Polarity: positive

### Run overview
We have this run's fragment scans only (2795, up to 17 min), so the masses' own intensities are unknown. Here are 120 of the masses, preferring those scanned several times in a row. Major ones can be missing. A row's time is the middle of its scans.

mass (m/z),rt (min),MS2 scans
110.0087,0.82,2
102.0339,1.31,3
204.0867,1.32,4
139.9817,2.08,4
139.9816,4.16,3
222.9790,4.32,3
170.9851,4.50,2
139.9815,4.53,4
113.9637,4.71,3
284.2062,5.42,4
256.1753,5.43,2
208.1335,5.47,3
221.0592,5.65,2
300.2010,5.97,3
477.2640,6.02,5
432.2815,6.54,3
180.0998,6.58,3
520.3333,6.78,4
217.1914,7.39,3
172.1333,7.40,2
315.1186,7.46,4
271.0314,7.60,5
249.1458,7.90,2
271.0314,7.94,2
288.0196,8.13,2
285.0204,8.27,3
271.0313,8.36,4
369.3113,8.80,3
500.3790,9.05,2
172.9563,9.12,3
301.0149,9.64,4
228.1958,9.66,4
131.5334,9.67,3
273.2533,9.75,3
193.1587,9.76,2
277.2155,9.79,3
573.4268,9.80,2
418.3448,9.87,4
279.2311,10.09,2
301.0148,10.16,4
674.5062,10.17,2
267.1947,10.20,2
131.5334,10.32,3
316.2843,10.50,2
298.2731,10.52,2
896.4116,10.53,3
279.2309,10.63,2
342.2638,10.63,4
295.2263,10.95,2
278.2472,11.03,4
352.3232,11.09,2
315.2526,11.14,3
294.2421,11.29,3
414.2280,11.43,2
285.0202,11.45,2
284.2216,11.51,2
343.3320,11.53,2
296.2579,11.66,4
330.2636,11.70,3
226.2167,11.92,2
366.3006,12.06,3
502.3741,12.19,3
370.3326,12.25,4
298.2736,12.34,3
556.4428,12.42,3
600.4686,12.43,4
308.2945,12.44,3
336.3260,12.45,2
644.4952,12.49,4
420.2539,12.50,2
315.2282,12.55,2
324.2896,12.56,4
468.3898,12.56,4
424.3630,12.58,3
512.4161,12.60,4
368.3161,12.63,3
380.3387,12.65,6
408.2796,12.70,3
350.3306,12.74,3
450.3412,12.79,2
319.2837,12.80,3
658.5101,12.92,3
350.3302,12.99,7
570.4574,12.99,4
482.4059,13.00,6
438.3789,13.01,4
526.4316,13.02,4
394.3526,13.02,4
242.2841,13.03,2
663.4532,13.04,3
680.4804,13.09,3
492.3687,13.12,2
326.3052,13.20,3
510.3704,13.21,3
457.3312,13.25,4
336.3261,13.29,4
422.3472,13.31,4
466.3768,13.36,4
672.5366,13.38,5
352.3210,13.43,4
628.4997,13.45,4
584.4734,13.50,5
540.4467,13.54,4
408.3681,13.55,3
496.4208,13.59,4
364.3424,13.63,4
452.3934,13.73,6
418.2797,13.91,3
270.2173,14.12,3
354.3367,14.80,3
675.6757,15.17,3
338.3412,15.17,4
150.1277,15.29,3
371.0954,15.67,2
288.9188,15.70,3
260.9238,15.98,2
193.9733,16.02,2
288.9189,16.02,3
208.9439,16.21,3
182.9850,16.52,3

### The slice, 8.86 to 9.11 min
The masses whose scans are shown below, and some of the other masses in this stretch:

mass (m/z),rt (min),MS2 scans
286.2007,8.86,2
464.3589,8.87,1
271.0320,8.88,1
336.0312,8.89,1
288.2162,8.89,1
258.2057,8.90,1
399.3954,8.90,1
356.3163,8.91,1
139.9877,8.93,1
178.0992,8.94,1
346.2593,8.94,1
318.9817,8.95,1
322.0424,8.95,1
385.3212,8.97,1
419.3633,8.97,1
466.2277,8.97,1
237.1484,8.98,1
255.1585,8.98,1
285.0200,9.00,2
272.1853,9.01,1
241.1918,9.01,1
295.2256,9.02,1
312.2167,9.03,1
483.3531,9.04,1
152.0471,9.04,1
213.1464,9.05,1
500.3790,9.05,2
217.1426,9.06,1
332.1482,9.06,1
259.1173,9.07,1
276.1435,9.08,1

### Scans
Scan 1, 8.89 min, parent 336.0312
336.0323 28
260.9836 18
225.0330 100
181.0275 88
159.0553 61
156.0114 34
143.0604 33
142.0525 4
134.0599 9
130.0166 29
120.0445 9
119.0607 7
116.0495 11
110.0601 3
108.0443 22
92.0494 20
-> Formula candidates: C10H14N3O6S2+ 0.81. The first would be C10H13N3O6S2 as [M+H]+. Under C10H14N3O6S2+: peaks explained: 225.0330 C9H9N2O3S+, 181.0275 C4H9N2O4S+, 159.0553 C9H7N2O+, 156.0114 C6H6NO2S+, 143.0604 C9H7N2+, 134.0599 C8H8NO+, 120.0445 C7H6NO+, 119.0607 C7H7N2+, 116.0495 C8H6N+, 108.0443 C6H6NO+, 92.0494 C6H6N+. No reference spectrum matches.

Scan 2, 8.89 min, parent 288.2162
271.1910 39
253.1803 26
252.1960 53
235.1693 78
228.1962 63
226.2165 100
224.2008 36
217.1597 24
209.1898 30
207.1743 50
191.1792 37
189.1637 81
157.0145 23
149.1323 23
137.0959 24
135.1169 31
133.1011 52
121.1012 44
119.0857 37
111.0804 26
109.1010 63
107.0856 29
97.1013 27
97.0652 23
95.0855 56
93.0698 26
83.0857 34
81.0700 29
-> Composition C15H30NO4+; not identified further. (p = 0.98).
Assigned peaks:
- 81.0700 C6H9+
- 83.0857 C6H11+
- 93.0698 C7H9+
- 95.0855 C7H11+ (C8H19NO4 lost)
- 97.0652 C6H9O+ (C9H21NO3 lost)
- 97.1013 C7H13+ (C8H17NO4 lost)
- 107.0856 C8H11+
- 109.1010 C8H13+ (C7H17NO4 lost)
- 111.0804 C7H11O+ (C8H19NO3 lost)
- 119.0857 C9H11+
- 121.1012 C9H13+
- 133.1011 C10H13+
- 135.1169 C10H15+
- 137.0959 C9H13O+
- 149.1323 C11H17+
- 189.1637 C14H21+
- 191.1792 C14H23+
- 207.1743 C14H23O+
- 209.1898 C14H25O+ (CH5NO3 lost)
- 217.1597 C15H21O+
- 224.2008 C14H26NO+ (CH2O2 + H2O lost)
- 226.2165 C14H28NO+ (CH2O3 lost)
- 228.1962 C13H26NO2+ (C2H4O2 lost)
- 235.1693 C15H23O2+ (2 H2O + NH3 lost)
- 252.1960 C15H26NO2+ (2 H2O lost)
- 253.1803 C15H25O3+ (H2O + NH3 lost)
- 271.1910 C15H27O4+ (NH3 lost)

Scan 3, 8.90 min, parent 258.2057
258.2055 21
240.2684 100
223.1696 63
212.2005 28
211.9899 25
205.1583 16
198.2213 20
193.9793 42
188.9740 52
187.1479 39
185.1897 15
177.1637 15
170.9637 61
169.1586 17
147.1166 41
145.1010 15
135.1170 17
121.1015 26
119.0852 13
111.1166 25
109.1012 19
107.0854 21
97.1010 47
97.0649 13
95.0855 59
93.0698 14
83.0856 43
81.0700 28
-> Composition C14H28NO3+; not identified further. (p = 0.95).
Assigned peaks:
- 81.0700 C6H9+ (C8H19NO3 lost)
- 83.0856 C6H11+ (C8H17NO3 lost)
- 93.0698 C7H9+
- 95.0855 C7H11+ (C7H17NO3 lost)
- 97.0649 C6H9O+ (C8H19NO2 lost)
- 97.1010 C7H13+ (C7H15NO3 lost)
- 107.0854 C8H11+
- 109.1012 C8H13+ (C6H15NO3 lost)
- 111.1166 C8H15+ (C6H13NO3 lost)
- 119.0852 C9H11+
- 121.1015 C9H13+
- 135.1170 C10H15+
- 145.1010 C11H13+
- 147.1166 C11H15+
- 169.1586 C11H21O+ (C3H7NO2 lost)
- 177.1637 C13H21+
- 185.1897 C12H25O+ (C2H3NO2 lost)
- 187.1479 C14H19+
- 205.1583 C14H21O+ (2 H2O + NH3 lost)
- 212.2005 C13H26NO+ (CH2O2 lost)
- 223.1696 C14H23O2+ (H2O + NH3 lost)
- 258.2055 precursor

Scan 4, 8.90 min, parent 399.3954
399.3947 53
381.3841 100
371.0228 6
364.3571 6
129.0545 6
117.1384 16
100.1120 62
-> Likely formula C24H50N2O2 ([M+H]+, ion C24H51N2O2+). (p = 0.99).
Assigned peaks:
- 100.1120 C6H14N+
- 117.1384 C6H17N2+
- 364.3571 C24H46NO+ (H2O + NH3 lost)
- 381.3841 C24H49N2O+ (H2O lost)
- 399.3947 precursor

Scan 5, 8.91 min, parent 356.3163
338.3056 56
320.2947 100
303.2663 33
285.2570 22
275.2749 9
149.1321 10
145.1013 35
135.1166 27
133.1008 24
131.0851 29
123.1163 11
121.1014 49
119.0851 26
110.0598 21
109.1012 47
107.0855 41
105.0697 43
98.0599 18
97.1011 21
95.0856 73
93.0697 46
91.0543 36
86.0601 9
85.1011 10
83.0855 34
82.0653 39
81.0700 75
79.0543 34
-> Likely formula C21H41NO3 ([M+H]+, ion C21H42NO3+). (p = 0.82).
Assigned peaks:
- 79.0543 C6H7+
- 81.0700 C6H9+
- 82.0653 C5H8N+
- 83.0855 C6H11+
- 85.1011 C6H13+
- 86.0601 C4H8NO+
- 91.0543 C7H7+
- 93.0697 C7H9+
- 95.0856 C7H11+
- 97.1011 C7H13+
- 98.0599 C5H8NO+
- 105.0697 C8H9+
- 107.0855 C8H11+
- 109.1012 C8H13+
- 110.0598 C6H8NO+
- 119.0851 C9H11+
- 121.1014 C9H13+
- 123.1163 C9H15+
- 131.0851 C10H11+
- 133.1008 C10H13+
- 135.1166 C10H15+
- 145.1013 C11H13+
- 149.1321 C11H17+
- 285.2570 C21H33+
- 320.2947 C21H38NO+ (2 H2O lost)
- 338.3056 C21H40NO2+ (H2O lost)

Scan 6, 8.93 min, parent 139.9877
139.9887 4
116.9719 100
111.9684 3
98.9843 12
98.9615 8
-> Likely inorganic or metal-containing ion. A better scan would help confirm this. (p = 0.78)

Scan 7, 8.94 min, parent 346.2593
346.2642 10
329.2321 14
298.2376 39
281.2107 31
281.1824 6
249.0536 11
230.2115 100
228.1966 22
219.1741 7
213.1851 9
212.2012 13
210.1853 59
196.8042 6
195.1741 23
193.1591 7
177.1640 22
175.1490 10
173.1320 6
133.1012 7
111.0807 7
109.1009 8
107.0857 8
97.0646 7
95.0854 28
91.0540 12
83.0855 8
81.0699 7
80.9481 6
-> Composition C18H36NO5+; not identified further. (p = 0.93).
Assigned peaks:
- 81.0699 C6H9+
- 83.0855 C6H11+
- 91.0540 C7H7+
- 95.0854 C7H11+
- 97.0646 C6H9O+
- 107.0857 C8H11+
- 109.1009 C8H13+
- 111.0807 C7H11O+
- 133.1012 C10H13+
- 173.1320 C13H17+
- 175.1490 C13H19+
- 177.1640 C13H21+
- 195.1741 C13H23O+ (C5H13NO4 lost)
- 210.1853 C13H24NO+ (C5H12O4 lost)
- 212.2012 C13H26NO+ (C5H10O4 lost)
- 213.1851 C13H25O2+ (C5H11NO3 lost)
- 219.1741 C15H23O+
- 228.1966 C13H26NO2+ (C5H10O3 lost)
- 230.2115 C13H28NO2+ (C5H8O3 lost)
- 281.2107 C17H29O3+
- 298.2376 C17H32NO3+ (CH4O2 lost)
- 329.2321 C18H33O5+ (NH3 lost)

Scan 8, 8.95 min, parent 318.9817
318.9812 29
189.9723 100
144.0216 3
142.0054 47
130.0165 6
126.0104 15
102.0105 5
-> Likely formula C10H8Cl2N4O2S ([M+H]+, ion C10H9Cl2N4O2S+). (p = 1.00).
Possible structures for C10H8Cl2N4O2S [M+H]+ (probability):
- Nc1ccc(S(=O)(=O)Nc2ccc(Cl)nn2)cc1Cl (in silico): 15%
- Nc1ccc(S(=O)(=O)Nc2cncc(Cl)n2)cc1Cl (in silico): 5%
- other: 80%
Assigned peaks:
- 102.0105 C4H5ClN+
- 126.0104 C6H5ClN+ (C4H4ClN3O2S lost)
- 130.0165 C4H5ClN3+ (C6H4ClNO2S lost)
- 142.0054 C6H5ClNO+ (C4H4ClN3OS lost)
- 189.9723 C6H5ClNO2S+ (C4H4ClN3 lost)
- 318.9812 precursor

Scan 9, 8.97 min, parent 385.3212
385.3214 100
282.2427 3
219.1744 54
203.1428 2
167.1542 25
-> Ion formula probably C25H41N2O+. (p = 0.83).
Assigned peaks:
- 167.1542 C10H19N2+
- 203.1428 C14H19O+ (C11H22N2 lost)
- 219.1744 C15H23O+ (C10H18N2 lost)
- 385.3214 precursor

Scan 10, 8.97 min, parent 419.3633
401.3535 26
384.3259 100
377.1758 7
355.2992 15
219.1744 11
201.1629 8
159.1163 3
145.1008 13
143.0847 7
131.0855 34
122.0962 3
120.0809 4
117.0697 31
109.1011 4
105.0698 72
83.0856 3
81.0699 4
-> Likely formula C26H46N2O2 ([M+H]+, ion C26H47N2O2+). (p = 0.85).
Assigned peaks:
- 105.0698 C8H9+
- 117.0697 C9H9+
- 131.0855 C10H11+
- 143.0847 C11H11+
- 145.1008 C11H13+
- 201.1629 C15H21+
- 219.1744 C15H23O+
- 355.2992 C25H39O+
- 384.3259 C26H42NO+ (H2O + NH3 lost)
- 401.3535 C26H45N2O+ (H2O lost)

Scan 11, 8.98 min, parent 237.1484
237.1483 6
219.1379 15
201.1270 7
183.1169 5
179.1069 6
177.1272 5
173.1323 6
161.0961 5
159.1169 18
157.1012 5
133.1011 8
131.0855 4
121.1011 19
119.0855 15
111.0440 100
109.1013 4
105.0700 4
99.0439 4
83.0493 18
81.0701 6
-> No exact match. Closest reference: 7-methylidene-10-oxo-4-propan-2-ylundec-5-enoic acid, C=C(C=CC(CCC(=O)O)C(C)C)CCC(C)=O ([M+H]+ 253.1798), shifted by -16.0313 (-CH4). (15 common, 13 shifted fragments) Ion C14H21O3+, neutral C14H20O3. The link is tentative.
Assigned peaks:
- 81.0701 C6H9+ (C8H12O3 lost)
- 99.0439 C5H7O2+ (C9H14O lost)
- 105.0700 C8H9+ (C6H12O3 lost)
- 109.1013 C8H13+ (C6H8O3 lost)
- 111.0440 C6H7O2+ (C8H14O lost)
- 119.0855 C9H11+ (C5H10O3 lost)
- 121.1011 C9H13+ (C5H8O3 lost)
- 131.0855 C10H11+ (C4H10O3 lost)
- 133.1011 C10H13+ (C4H8O3 lost)
- 157.1012 C12H13+
- 159.1169 C12H15+ (C2H6O3 lost)
- 161.0961 C11H13O+ (C3H8O2 lost)
- 173.1323 C13H17+ (CH2O2 + H2O lost)
- 177.1272 C12H17O+ (C2H4O2 lost)
- 179.1069 C11H15O2+ (C3H6O lost)
- 183.1169 C14H15+ (3 H2O lost)
- 201.1270 C14H17O+ (2 H2O lost)
- 219.1379 C14H19O2+ (H2O lost)
- 237.1483 precursor

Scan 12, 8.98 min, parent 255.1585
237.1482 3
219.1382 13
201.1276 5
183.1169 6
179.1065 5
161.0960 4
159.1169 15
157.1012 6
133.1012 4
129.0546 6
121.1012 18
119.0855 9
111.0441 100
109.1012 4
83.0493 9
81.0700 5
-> Composition C14H23O4+; not identified further. (p = 1.00).
Assigned peaks:
- 81.0700 C6H9+ (C8H14O4 lost)
- 83.0493 C5H7O+ (C9H16O3 lost)
- 111.0441 C6H7O2+ (C8H16O2 lost)
- 119.0855 C9H11+ (C5H12O4 lost)
- 121.1012 C9H13+ (C5H10O4 lost)
- 129.0546 C6H9O3+ (C8H14O lost)
- 133.1012 C10H13+ (C4H10O4 lost)
- 157.1012 C12H13+
- 159.1169 C12H15+
- 179.1065 C11H15O2+ (C3H8O2 lost)
- 183.1169 C14H15+
- 201.1276 C14H17O+ (3 H2O lost)
- 219.1382 C14H19O2+ (2 H2O lost)

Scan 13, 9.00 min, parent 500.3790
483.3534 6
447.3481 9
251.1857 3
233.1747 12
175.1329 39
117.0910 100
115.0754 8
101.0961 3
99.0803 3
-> Likely PPG (8), CC(O)COC(C)COC(C)COC(C)COC(C)COC(C)COC(C)COC(C)CO (C24H50O9, [M+NH4]+). (p = 0.77).
Possible structures for C24H50O9 [M+NH4]+ (probability):
- PPG (8), CC(O)COC(C)COC(C)COC(C)COC(C)COC(C)COC(C)COC(C)CO: 77%
- OCCCOCCCOCCCOCCCOCCCOCCCOCCCOCCCO: 5%
- CC(O)COC(C)COC(C)COC(C)COCC(C)OCC(C)OCC(C)OCC(C)O: 4%
- other: 14%
Assigned peaks:
- 115.0754 C6H11O2+
- 117.0910 C6H13O2+
- 175.1329 C9H19O3+
- 233.1747 C12H25O4+
- 483.3534 C24H51O9+ (NH3 lost)

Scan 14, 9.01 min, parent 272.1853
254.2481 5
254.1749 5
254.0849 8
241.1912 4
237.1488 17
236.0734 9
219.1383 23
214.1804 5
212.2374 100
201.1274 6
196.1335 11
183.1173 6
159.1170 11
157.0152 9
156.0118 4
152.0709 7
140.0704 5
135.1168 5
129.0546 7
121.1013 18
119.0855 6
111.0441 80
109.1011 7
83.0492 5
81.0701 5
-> Ion formula probably C14H26NO4+. (p = 0.61).
Assigned peaks:
- 81.0701 C6H9+ (C8H17NO4 lost)
- 83.0492 C5H7O+ (C9H19NO3 lost)
- 109.1011 C8H13+ (C6H13NO4 lost)
- 111.0441 C6H7O2+ (C8H19NO2 lost)
- 119.0855 C9H11+
- 121.1013 C9H13+ (C5H13NO4 lost)
- 129.0546 C6H9O3+ (C8H17NO lost)
- 135.1168 C10H15+ (C4H11NO4 lost)
- 140.0704 C7H10NO2+ (C7H16O2 lost)
- 159.1170 C12H15+
- 183.1173 C14H15+
- 196.1335 C11H18NO2+ (C3H8O2 lost)
- 201.1274 C14H17O+
- 214.1804 C12H24NO2+ (C2H2O2 lost)
- 219.1383 C14H19O2+ (2 H2O + NH3 lost)
- 237.1488 C14H21O3+ (H2O + NH3 lost)
- 254.1749 C14H24NO3+ (H2O lost)

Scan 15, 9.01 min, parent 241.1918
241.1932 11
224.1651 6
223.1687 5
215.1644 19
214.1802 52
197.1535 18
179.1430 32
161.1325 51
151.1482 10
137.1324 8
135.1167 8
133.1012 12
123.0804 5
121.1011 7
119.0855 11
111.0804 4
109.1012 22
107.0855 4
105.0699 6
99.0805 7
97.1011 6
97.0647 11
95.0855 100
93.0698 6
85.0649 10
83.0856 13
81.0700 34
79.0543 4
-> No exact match. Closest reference: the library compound, C[N+]12CCCCC1C(COC(=O)CCN)CCC2 ([M]+ 255.2067), shifted by -14.0157 (-CH2). (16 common, 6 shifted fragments) Ion formula C13H25N2O2+. Reads as one CH2 fewer (demethylated form or lower homolog). The scaffold is a hypothesis.
Assigned peaks:
- 79.0543 C6H7+ (C7H18N2O2 lost)
- 81.0700 C6H9+ (C7H16N2O2 lost)
- 83.0856 C6H11+ (C7H14N2O2 lost)
- 85.0649 C5H9O+ (C8H16N2O lost)
- 93.0698 C7H9+ (C6H16N2O2 lost)
- 95.0855 C7H11+ (C6H14N2O2 lost)
- 97.0647 C6H9O+ (C7H16N2O lost)
- 97.1011 C7H13+ (C6H12N2O2 lost)
- 105.0699 C8H9+
- 107.0855 C8H11+ (C5H14N2O2 lost)
- 109.1012 C8H13+ (C5H12N2O2 lost)
- 111.0804 C7H11O+ (C6H14N2O lost)
- 119.0855 C9H11+
- 121.1011 C9H13+ (C4H12N2O2 lost)
- 133.1012 C10H13+
- 161.1325 C12H17+
- 179.1430 C12H19O+ (CH6N2O lost)
- 197.1535 C12H21O2+ (CH4N2 lost)
- 214.1802 C12H24NO2+ (HCN lost)
- 224.1651 C13H22NO2+ (NH3 lost)
- 241.1932 precursor

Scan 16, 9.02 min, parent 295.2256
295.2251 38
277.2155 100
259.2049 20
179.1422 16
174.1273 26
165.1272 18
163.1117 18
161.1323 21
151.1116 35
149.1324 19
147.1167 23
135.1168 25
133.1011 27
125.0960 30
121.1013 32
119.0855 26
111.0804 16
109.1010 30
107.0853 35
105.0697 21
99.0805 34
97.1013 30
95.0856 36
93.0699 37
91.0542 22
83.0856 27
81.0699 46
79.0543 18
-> Composition C18H31O3+; not identified further. (p = 1.00).
Assigned peaks:
- 79.0543 C6H7+
- 81.0699 C6H9+
- 83.0856 C6H11+
- 91.0542 C7H7+
- 93.0699 C7H9+
- 95.0856 C7H11+
- 97.1013 C7H13+ (C11H18O3 lost)
- 99.0805 C6H11O+ (C12H20O2 lost)
- 105.0697 C8H9+ (C10H22O3 lost)
- 107.0853 C8H11+ (C10H20O3 lost)
- 109.1010 C8H13+ (C10H18O3 lost)
- 111.0804 C7H11O+ (C11H20O2 lost)
- 119.0855 C9H11+ (C9H20O3 lost)
- 121.1013 C9H13+ (C9H18O3 lost)
- 125.0960 C8H13O+ (C10H18O2 lost)
- 133.1011 C10H13+ (C8H18O3 lost)
- 135.1168 C10H15+ (C8H16O3 lost)
- 147.1167 C11H15+ (C7H16O3 lost)
- 149.1324 C11H17+ (C7H14O3 lost)
- 151.1116 C10H15O+ (C8H16O2 lost)
- 161.1323 C12H17+ (C6H14O3 lost)
- 163.1117 C11H15O+ (C7H16O2 lost)
- 165.1272 C11H17O+ (C7H14O2 lost)
- 179.1422 C12H19O+ (C6H12O2 lost)
- 259.2049 C18H27O+ (2 H2O lost)
- 277.2155 C18H29O2+ (H2O lost)
- 295.2251 precursor

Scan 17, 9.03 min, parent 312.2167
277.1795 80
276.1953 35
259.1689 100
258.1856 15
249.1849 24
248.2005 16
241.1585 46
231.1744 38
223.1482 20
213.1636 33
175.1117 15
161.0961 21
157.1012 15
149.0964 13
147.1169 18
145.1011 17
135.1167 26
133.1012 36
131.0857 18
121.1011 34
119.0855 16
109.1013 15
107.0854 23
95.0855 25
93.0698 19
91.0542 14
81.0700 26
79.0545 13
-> Composition C17H30NO4+; not identified further. (p = 0.99).
Assigned peaks:
- 79.0545 C6H7+
- 81.0700 C6H9+
- 91.0542 C7H7+
- 93.0698 C7H9+
- 95.0855 C7H11+
- 107.0854 C8H11+
- 109.1013 C8H13+
- 119.0855 C9H11+ (C8H19NO4 lost)
- 121.1011 C9H13+ (C8H17NO4 lost)
- 131.0857 C10H11+
- 133.1012 C10H13+ (C7H17NO4 lost)
- 135.1167 C10H15+ (C7H15NO4 lost)
- 145.1011 C11H13+
- 147.1169 C11H15+ (C6H15NO4 lost)
- 149.0964 C10H13O+ (C7H17NO3 lost)
- 157.1012 C12H13+
- 161.0961 C11H13O+
- 213.1636 C16H21+
- 223.1482 C17H19+
- 231.1744 C16H23O+
- 241.1585 C17H21O+
- 248.2005 C16H26NO+ (CH2O2 + H2O lost)
- 249.1849 C16H25O2+ (CH5NO2 lost)
- 258.1856 C17H24NO+ (3 H2O lost)
- 259.1689 C17H23O2+ (2 H2O + NH3 lost)
- 276.1953 C17H26NO2+ (2 H2O lost)
- 277.1795 C17H25O3+ (H2O + NH3 lost)

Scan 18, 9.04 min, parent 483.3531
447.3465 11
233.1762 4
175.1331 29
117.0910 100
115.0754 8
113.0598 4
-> Appears at about the same time as scan 13, and the two masses fit one molecule, C24H50O9, as [M+NH4]+ there and [M+H]+ here. Tentatively PPG (8), CC(O)COC(C)COC(C)COC(C)COC(C)COC(C)COC(C)COC(C)CO (C24H50O9, [M+H]+). (p = 0.62).
Possible structures for C24H50O9 [M+H]+ (probability):
- PPG (8), CC(O)COC(C)COC(C)COC(C)COC(C)COC(C)COC(C)COC(C)CO: 62%
- CC(O)COC(C)COC(C)COC(C)COCC(C)OCC(C)OCC(C)OCC(C)O: 6%
- OCCCOCCCOCCCOCCCOCCCOCCCOCCCOCCCO: 6%
- other: 26%
Assigned peaks:
- 115.0754 C6H11O2+
- 117.0910 C6H13O2+
- 175.1331 C9H19O3+

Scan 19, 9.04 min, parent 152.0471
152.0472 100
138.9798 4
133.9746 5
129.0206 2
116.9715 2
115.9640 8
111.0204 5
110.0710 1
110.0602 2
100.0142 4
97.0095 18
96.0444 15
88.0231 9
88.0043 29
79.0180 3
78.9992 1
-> Small ions: 79.0180 C5H3O+. Formula: undetermined. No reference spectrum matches.

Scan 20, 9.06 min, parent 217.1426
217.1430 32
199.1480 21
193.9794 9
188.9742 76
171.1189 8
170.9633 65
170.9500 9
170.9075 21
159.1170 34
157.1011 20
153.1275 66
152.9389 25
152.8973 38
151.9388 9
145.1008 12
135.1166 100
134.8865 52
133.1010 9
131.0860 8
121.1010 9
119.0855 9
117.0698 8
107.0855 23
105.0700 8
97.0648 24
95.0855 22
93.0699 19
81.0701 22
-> Composition C11H21O4+; not identified further. This ion alone may not settle the call.

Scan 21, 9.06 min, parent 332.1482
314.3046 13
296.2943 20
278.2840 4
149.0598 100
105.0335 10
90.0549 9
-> Ion formula probably C18H22NO5+. (p = 0.77).
Assigned peaks:
- 90.0549 C3H8NO2+
- 105.0335 C7H5O+
- 149.0598 C9H9O2+ (C9H13NO3 lost)

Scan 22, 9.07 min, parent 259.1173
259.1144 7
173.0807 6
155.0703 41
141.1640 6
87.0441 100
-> Composition C12H19O6+; not identified further. (p = 0.99).
Possible structures (probability):
- 4,8,12-trimethyl-1,5,9-trioxacyclododecane-2,6,10-trione, CC1CC(=O)OC(C)CC(=O)OC(C)CC(=O)O1 as [M+H]+: 25%
- 3R-[3R-(3R-Hydroxybutyryloxy)-butyryloxy)buteric acid, CC(O)CC(=O)OC(C)CC(=O)OC(C)CC(=O)O as [M+H-H2O]+: 8%
- other: 67%
Assigned peaks:
- 87.0441 C4H7O2+ (C8H12O4 lost)
- 155.0703 C8H11O3+ (C4H8O3 lost)
- 173.0807 C8H13O4+ (C4H6O2 lost)

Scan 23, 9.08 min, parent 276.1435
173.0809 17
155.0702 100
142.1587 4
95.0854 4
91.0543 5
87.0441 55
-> Likely formula C12H18O6 ([M+NH4]+, ion C12H22NO6+). (p = 0.96).
Possible structures for C12H18O6 [M+NH4]+ (probability):
- 4,8,12-trimethyl-1,5,9-trioxacyclododecane-2,6,10-trione, CC1CC(=O)OC(C)CC(=O)OC(C)CC(=O)O1: 35%
- 3-[3-[(Z)-but-2-enoyl]oxybutanoyloxy]butanoic acid, CC=CC(=O)OC(C)CC(=O)OC(C)CC(=O)O: 5%
- other: 60%
Assigned peaks:
- 87.0441 C4H7O2+ (C8H15NO4 lost)
- 91.0543 C7H7+
- 155.0702 C8H11O3+ (C4H11NO3 lost)
- 173.0809 C8H13O4+ (C4H9NO2 lost)

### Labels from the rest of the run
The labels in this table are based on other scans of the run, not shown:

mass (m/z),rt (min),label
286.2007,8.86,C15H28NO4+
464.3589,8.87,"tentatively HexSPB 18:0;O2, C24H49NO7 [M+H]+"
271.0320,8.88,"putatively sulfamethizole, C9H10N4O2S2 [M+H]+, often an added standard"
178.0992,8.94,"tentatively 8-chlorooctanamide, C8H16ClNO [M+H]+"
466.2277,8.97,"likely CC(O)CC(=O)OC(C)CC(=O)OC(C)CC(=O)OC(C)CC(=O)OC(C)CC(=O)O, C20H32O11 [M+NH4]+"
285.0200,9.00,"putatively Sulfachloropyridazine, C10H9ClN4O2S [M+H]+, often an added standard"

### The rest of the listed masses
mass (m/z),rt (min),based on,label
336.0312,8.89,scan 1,no label
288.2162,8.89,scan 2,C15H30NO4+
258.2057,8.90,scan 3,C14H28NO3+
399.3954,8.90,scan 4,probably C24H50N2O2 [M+H]+
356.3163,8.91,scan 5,probably C21H41NO3 [M+H]+
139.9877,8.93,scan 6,probably an inorganic or metal-containing ion
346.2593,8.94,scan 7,C18H36NO5+
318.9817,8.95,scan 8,probably C10H8Cl2N4O2S [M+H]+
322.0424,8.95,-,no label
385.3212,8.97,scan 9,tentatively C25H41N2O+
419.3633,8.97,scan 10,probably C26H46N2O2 [M+H]+
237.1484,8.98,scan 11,probably C14H20O3 [M+H]+
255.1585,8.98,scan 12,C14H23O4+
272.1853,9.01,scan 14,tentatively C14H26NO4+
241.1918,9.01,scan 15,C13H25N2O2+
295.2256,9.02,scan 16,C18H31O3+
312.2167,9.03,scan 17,C17H30NO4+
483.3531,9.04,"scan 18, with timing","probably [M+H]+ of the molecule that gives 500.3790 (likely PPG (8)), usually a lab contaminant"
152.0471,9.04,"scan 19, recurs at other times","no label (perhaps background, or a peak's tail)"
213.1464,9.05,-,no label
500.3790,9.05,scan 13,"likely PPG (8), C24H50O9 [M+NH4]+, usually a lab contaminant"
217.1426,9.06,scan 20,probably C11H21O4+
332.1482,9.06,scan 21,tentatively C18H22NO5+
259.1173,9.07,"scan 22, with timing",probably [M+H]+ of the molecule that gives 276.1435 (C12H18O6)
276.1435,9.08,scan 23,probably C12H18O6 [M+NH4]+

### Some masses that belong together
- At 9.05 min, 2 masses probably come from one molecule, likely PPG (8) (C24H50O9), usually a lab contaminant: 500.3790 [M+NH4]+ and 483.3531 [M+H]+.
- At 9.08 min, 2 masses probably come from one molecule, C12H18O6: 276.1435 [M+NH4]+ and 259.1173 [M+H]+.